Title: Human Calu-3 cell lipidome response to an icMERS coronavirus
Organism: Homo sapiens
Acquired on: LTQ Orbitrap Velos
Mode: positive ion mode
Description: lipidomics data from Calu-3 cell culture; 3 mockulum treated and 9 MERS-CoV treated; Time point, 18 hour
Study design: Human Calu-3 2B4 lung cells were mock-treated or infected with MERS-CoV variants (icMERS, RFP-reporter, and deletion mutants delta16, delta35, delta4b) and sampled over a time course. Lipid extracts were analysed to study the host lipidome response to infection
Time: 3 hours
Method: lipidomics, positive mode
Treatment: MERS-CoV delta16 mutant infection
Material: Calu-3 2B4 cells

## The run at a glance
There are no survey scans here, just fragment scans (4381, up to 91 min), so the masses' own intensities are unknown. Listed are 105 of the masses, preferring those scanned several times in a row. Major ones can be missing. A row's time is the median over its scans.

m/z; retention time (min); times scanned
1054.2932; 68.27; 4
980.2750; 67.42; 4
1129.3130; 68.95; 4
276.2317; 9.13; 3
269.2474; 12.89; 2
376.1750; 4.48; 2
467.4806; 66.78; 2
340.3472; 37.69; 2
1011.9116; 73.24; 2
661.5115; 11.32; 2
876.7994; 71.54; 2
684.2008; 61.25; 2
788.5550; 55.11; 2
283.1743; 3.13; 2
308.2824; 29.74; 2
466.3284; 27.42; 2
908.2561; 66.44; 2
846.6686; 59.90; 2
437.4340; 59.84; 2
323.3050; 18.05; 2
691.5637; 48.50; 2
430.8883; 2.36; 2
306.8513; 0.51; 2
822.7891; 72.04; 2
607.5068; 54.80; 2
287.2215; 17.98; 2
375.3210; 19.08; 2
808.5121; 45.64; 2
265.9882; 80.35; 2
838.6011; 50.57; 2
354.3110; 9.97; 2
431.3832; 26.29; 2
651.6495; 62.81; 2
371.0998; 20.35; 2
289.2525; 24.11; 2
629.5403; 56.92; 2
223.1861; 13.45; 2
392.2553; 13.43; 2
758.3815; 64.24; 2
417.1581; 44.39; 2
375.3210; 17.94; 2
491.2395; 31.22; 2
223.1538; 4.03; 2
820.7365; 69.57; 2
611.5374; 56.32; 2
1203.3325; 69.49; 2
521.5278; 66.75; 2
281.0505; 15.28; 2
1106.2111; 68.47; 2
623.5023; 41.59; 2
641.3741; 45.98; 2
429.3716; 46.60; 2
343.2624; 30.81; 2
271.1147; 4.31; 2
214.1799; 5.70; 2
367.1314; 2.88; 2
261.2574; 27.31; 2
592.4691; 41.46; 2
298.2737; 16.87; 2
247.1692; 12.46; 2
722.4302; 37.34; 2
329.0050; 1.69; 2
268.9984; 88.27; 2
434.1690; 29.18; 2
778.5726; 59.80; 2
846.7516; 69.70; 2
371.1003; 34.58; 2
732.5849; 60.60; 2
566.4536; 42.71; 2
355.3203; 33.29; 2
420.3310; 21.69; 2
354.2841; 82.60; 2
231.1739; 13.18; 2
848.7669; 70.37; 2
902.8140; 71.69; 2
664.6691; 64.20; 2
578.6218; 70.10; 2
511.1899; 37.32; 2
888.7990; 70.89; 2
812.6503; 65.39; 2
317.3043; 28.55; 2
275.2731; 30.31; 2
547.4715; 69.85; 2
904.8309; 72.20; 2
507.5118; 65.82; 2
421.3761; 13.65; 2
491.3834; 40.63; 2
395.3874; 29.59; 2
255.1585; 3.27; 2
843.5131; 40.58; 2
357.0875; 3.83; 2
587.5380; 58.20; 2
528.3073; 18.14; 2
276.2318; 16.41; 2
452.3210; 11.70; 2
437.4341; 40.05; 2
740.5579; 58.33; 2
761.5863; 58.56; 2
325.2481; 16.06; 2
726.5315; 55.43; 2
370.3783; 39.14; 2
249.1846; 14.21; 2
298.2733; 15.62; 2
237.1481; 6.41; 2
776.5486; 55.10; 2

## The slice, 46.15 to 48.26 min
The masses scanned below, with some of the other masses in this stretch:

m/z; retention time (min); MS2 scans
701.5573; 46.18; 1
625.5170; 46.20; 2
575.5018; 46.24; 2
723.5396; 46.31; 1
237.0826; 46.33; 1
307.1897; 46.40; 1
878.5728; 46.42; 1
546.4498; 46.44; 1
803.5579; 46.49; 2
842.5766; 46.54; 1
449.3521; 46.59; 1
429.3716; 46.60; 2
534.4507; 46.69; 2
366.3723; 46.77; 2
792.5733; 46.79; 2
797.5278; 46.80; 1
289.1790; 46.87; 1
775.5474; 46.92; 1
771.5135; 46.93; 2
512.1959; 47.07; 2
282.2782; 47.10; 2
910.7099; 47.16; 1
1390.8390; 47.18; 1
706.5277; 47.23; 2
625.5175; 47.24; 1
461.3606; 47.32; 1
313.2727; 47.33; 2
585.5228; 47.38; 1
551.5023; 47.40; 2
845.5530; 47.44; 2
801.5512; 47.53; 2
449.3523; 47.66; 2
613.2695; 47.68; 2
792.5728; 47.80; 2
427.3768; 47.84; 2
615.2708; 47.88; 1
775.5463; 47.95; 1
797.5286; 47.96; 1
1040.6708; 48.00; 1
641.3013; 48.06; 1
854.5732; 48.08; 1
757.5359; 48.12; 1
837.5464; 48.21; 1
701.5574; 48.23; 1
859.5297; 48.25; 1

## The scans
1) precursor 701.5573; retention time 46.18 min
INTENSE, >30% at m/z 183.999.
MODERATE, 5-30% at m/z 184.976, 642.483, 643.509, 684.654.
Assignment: Best ion formula, uncertain: C39H78N2O6P+. A better scan would help confirm this.

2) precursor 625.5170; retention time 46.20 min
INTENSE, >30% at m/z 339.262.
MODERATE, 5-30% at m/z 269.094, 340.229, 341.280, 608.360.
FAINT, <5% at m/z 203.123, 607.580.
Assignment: The ion is C41H69O4+. A better scan would help confirm this. Some main peaks are unassigned, so the spectrum may be mixed.

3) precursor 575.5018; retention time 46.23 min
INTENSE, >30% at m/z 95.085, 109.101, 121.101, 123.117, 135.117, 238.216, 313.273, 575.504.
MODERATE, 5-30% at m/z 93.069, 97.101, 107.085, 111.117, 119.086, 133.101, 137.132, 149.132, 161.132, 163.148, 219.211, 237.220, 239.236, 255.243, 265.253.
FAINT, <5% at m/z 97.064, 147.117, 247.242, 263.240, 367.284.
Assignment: C37H67O4+; most likely C37H68O5 as [M+H-H2O]+. No structure assigned.
Peak formulas, by exact mass:
  93.069 C7H9+
  95.085 C7H11+
  97.064 C6H9O+
  97.101 C7H13+
  107.085 C8H11+
  109.101 C8H13+
  111.117 C8H15+
  119.086 C9H11+
  121.101 C9H13+
  123.117 C9H15+
  133.101 C10H13+
  135.117 C10H15+
  137.132 C10H17+
  147.117 C11H15+
  149.132 C11H17+
  161.132 C12H17+
  163.148 C12H19+
  219.211 C16H27+
  237.220 C16H29O+
  239.236 C16H31O+
  247.242 C18H31+
  265.253 C18H33O+
  313.273 C19H37O3+
  367.284 C22H39O4+
  575.504 C37H67O4+ precursor

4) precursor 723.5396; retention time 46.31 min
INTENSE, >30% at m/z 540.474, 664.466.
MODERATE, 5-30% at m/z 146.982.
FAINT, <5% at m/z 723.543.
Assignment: Tentatively the lipid SM 34:2;O2 (C39H77N2O6P, [M+Na]+).
Peak formulas, by exact mass:
  146.982 C2H5NaO4P+
  540.474 C34H63NNaO2+
  664.466 C36H68NNaO6P+ loss of C3H9N
  723.543 C39H77N2NaO6P+ precursor

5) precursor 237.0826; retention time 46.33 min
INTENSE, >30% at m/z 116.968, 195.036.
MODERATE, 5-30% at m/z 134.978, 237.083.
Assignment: Reads as inorganic or metal-containing ion.

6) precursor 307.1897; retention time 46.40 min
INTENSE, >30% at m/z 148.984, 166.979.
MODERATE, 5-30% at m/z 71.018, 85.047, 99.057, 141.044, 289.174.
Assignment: The ion is C18H27O4+. A better scan would help confirm this. Some main peaks are unassigned, so the spectrum may be mixed.

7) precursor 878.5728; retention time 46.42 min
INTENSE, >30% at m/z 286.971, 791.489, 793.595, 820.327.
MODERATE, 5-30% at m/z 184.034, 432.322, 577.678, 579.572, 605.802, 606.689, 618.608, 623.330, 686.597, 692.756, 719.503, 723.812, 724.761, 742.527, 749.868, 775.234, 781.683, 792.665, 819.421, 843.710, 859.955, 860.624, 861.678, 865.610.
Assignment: Best ion formula, uncertain: C45H85NO13P+. Another ion of the same compound would help confirm this.

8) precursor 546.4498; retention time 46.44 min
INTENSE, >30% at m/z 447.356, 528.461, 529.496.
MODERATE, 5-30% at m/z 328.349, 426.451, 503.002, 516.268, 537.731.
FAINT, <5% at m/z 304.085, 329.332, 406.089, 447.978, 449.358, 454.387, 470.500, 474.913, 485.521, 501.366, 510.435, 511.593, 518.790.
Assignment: Best ion formula, uncertain: C34H60NO4+. Some main peaks are unassigned, so the spectrum may be mixed.

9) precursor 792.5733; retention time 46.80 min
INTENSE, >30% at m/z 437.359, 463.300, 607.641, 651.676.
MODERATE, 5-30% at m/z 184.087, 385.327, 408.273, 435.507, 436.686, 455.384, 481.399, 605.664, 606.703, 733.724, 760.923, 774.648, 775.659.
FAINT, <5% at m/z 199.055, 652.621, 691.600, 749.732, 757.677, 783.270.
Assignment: Best ion formula, uncertain: C42H83NO10P+.

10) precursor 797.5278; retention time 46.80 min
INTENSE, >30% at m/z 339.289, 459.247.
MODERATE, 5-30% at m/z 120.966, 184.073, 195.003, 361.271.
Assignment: Best ion formula, uncertain: C42H79NaO10P+.
Peak formulas, by exact mass:
  195.003 C3H9NaO6P+
  339.289 C21H39O3+
  361.271 C21H38NaO3+
  459.247 C21H41NaO7P+

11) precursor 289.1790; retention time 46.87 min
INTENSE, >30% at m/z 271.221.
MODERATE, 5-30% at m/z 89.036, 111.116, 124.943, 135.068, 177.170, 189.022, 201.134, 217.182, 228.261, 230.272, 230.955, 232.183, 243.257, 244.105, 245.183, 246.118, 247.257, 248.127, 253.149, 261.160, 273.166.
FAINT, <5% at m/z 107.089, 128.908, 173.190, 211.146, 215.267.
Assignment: Best ion formula, uncertain: C18H25O3+. A better scan would help confirm this. Some main peaks are unassigned, so the spectrum may be mixed.

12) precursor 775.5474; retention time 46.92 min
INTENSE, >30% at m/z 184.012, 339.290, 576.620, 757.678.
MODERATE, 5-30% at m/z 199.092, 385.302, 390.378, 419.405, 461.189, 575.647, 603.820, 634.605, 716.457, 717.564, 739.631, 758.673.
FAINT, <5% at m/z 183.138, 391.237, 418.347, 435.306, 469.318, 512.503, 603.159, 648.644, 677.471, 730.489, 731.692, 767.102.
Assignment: C42H80O10P+; most likely C42H79O10P as [M+H]+. No structure assigned.
Peak formulas, by exact mass:
  339.290 C21H39O3+

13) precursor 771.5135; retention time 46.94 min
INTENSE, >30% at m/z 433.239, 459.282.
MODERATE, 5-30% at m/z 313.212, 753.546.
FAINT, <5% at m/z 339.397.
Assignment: C40H77NaO10P+; most likely C40H77O10P as [M+Na]+. No structure assigned. A better scan would help confirm this.
Peak formulas, by exact mass:
  459.282 C22H45NaO6P+

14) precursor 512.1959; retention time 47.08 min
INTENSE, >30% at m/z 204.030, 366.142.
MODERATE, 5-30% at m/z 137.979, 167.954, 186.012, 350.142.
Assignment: The ion is C20H34NO14+. A better scan would help confirm this.

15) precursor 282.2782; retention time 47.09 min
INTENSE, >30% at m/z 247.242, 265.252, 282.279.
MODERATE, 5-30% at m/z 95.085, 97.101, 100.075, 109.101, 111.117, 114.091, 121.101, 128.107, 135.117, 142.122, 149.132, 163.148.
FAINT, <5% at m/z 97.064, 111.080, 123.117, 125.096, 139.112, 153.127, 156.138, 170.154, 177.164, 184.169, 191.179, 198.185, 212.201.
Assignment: Tentatively the lipid FA 18:1 amide (C18H35NO, [M+H]+).
Peak formulas, by exact mass:
  95.085 C7H11+
  97.064 C6H9O+
  97.101 C7H13+
  100.075 C5H10NO+
  109.101 C8H13+
  111.080 C7H11O+
  111.117 C8H15+
  114.091 C6H12NO+
  121.101 C9H13+
  123.117 C9H15+
  125.096 C8H13O+
  128.107 C7H14NO+
  135.117 C10H15+
  139.112 C9H15O+
  142.122 C8H16NO+
  149.132 C11H17+
  153.127 C10H17O+
  156.138 C9H18NO+
  170.154 C10H20NO+
  184.169 C11H22NO+ loss of C7H14
  198.185 C12H24NO+ loss of C6H12
  212.201 C13H26NO+ loss of C5H10
  247.242 C18H31+ loss of H2O + NH3
  265.252 C18H33O+ loss of NH3
  282.279 C18H36NO+ precursor

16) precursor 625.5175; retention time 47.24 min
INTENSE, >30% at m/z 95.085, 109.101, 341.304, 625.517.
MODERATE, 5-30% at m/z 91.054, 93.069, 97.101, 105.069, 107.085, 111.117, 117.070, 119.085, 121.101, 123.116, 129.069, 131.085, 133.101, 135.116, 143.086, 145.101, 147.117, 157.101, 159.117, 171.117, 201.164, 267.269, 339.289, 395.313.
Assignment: Best ion formula, uncertain: C41H69O4+.
Peak formulas, by exact mass:
  91.054 C7H7+
  93.069 C7H9+
  95.085 C7H11+
  97.101 C7H13+
  105.069 C8H9+
  107.085 C8H11+
  109.101 C8H13+
  111.117 C8H15+
  117.070 C9H9+
  119.085 C9H11+
  121.101 C9H13+
  123.116 C9H15+
  129.069 C10H9+
  131.085 C10H11+
  133.101 C10H13+
  135.116 C10H15+
  143.086 C11H11+
  145.101 C11H13+
  147.117 C11H15+
  157.101 C12H13+
  159.117 C12H15+
  171.117 C13H15+
  201.164 C15H21+
  267.269 C18H35O+
  339.289 C21H39O3+
  341.304 C21H41O3+
  625.517 C41H69O4+ precursor

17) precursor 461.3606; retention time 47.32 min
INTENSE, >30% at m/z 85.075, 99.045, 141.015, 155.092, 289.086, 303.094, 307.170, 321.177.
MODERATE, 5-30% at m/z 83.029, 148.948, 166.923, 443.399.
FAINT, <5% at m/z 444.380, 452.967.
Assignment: Best ion formula, uncertain: C29H49O4+. A better scan would help confirm this. Some main peaks are unassigned, so the spectrum may be mixed.

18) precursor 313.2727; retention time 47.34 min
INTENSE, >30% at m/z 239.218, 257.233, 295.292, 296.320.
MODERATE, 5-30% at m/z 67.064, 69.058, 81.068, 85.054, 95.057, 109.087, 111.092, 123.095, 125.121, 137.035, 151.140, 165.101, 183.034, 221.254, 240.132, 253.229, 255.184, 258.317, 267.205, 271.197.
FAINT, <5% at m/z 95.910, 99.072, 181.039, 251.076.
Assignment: The ion is C19H37O3+. A better scan would help confirm this.

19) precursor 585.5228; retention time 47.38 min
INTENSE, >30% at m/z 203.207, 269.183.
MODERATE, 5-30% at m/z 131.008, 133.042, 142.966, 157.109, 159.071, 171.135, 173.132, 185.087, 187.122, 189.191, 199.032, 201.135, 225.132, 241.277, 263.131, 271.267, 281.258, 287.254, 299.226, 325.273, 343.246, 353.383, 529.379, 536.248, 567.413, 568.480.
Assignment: Best ion formula, uncertain: C39H69O3+. A better scan would help confirm this. Some main peaks are unassigned, so the spectrum may be mixed.

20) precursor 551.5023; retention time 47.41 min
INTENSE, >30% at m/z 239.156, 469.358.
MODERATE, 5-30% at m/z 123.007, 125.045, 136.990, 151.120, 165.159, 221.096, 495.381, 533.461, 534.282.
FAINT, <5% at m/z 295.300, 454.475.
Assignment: The ion is C35H67O4+. A better scan would help confirm this.

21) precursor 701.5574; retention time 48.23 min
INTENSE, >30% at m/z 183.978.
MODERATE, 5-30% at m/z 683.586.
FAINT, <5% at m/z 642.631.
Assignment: Best ion formula, uncertain: C39H78N2O6P+. A better scan would help confirm this. Some main peaks are unassigned, so the spectrum may be mixed.

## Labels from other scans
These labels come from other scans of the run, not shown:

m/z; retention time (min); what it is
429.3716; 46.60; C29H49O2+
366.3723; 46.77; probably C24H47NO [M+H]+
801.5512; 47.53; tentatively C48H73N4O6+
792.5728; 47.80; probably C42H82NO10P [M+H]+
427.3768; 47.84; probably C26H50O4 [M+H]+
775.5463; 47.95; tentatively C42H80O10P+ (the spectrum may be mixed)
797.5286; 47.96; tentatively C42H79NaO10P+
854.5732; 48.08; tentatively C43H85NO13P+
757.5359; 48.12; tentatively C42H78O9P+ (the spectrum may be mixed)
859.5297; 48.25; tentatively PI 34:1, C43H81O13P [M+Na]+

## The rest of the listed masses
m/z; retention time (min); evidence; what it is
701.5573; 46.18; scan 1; tentatively C39H78N2O6P+
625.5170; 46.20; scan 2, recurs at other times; probably C41H69O4+ (the spectrum may be mixed) (perhaps background, or a peak's tail)
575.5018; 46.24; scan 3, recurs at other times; probably C37H68O5 [M+H-H2O]+ (perhaps background, or a peak's tail)
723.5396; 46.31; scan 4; tentatively SM 34:2;O2, C39H77N2O6P [M+Na]+
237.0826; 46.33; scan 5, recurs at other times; probably an inorganic or metal-containing ion (perhaps background, or a peak's tail)
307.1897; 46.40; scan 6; probably C18H27O4+ (the spectrum may be mixed)
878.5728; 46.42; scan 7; tentatively C45H85NO13P+
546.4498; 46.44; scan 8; tentatively C34H60NO4+ (the spectrum may be mixed)
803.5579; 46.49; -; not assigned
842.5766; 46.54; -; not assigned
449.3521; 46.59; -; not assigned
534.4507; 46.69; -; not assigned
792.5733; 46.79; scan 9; tentatively C42H83NO10P+
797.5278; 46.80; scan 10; tentatively C42H79NaO10P+
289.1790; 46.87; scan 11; tentatively C18H25O3+ (the spectrum may be mixed)
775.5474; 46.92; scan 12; probably C42H79O10P [M+H]+
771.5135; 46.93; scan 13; probably C40H77O10P [M+Na]+
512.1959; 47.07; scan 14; probably C20H34NO14+
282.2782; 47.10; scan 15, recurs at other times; tentatively FA 18:1 amide, C18H35NO [M+H]+, usually a lab contaminant (perhaps background, or a peak's tail)
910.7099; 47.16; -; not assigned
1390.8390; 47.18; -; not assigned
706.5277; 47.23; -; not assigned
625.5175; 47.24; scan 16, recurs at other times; tentatively C41H69O4+ (perhaps background, or a peak's tail)
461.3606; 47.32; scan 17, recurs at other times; tentatively C29H49O4+ (the spectrum may be mixed) (perhaps background, or a peak's tail)
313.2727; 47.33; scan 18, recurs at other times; probably C19H37O3+ (perhaps background, or a peak's tail)
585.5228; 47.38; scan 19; tentatively C39H69O3+ (the spectrum may be mixed)
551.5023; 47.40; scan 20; probably C35H67O4+
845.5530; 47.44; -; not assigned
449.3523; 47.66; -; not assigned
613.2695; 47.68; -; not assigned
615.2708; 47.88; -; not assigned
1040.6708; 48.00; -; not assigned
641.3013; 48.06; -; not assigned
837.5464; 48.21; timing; probably [M+H]+ of the molecule that gives 859.5297 (tentatively PI 34:1)
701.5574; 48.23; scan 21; tentatively C39H78N2O6P+ (the spectrum may be mixed)

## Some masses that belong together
- At 48.25 min, 2 masses probably come from one molecule, tentatively PI 34:1 (C43H81O13P): 859.5297 [M+Na]+ and 837.5464 [M+H]+.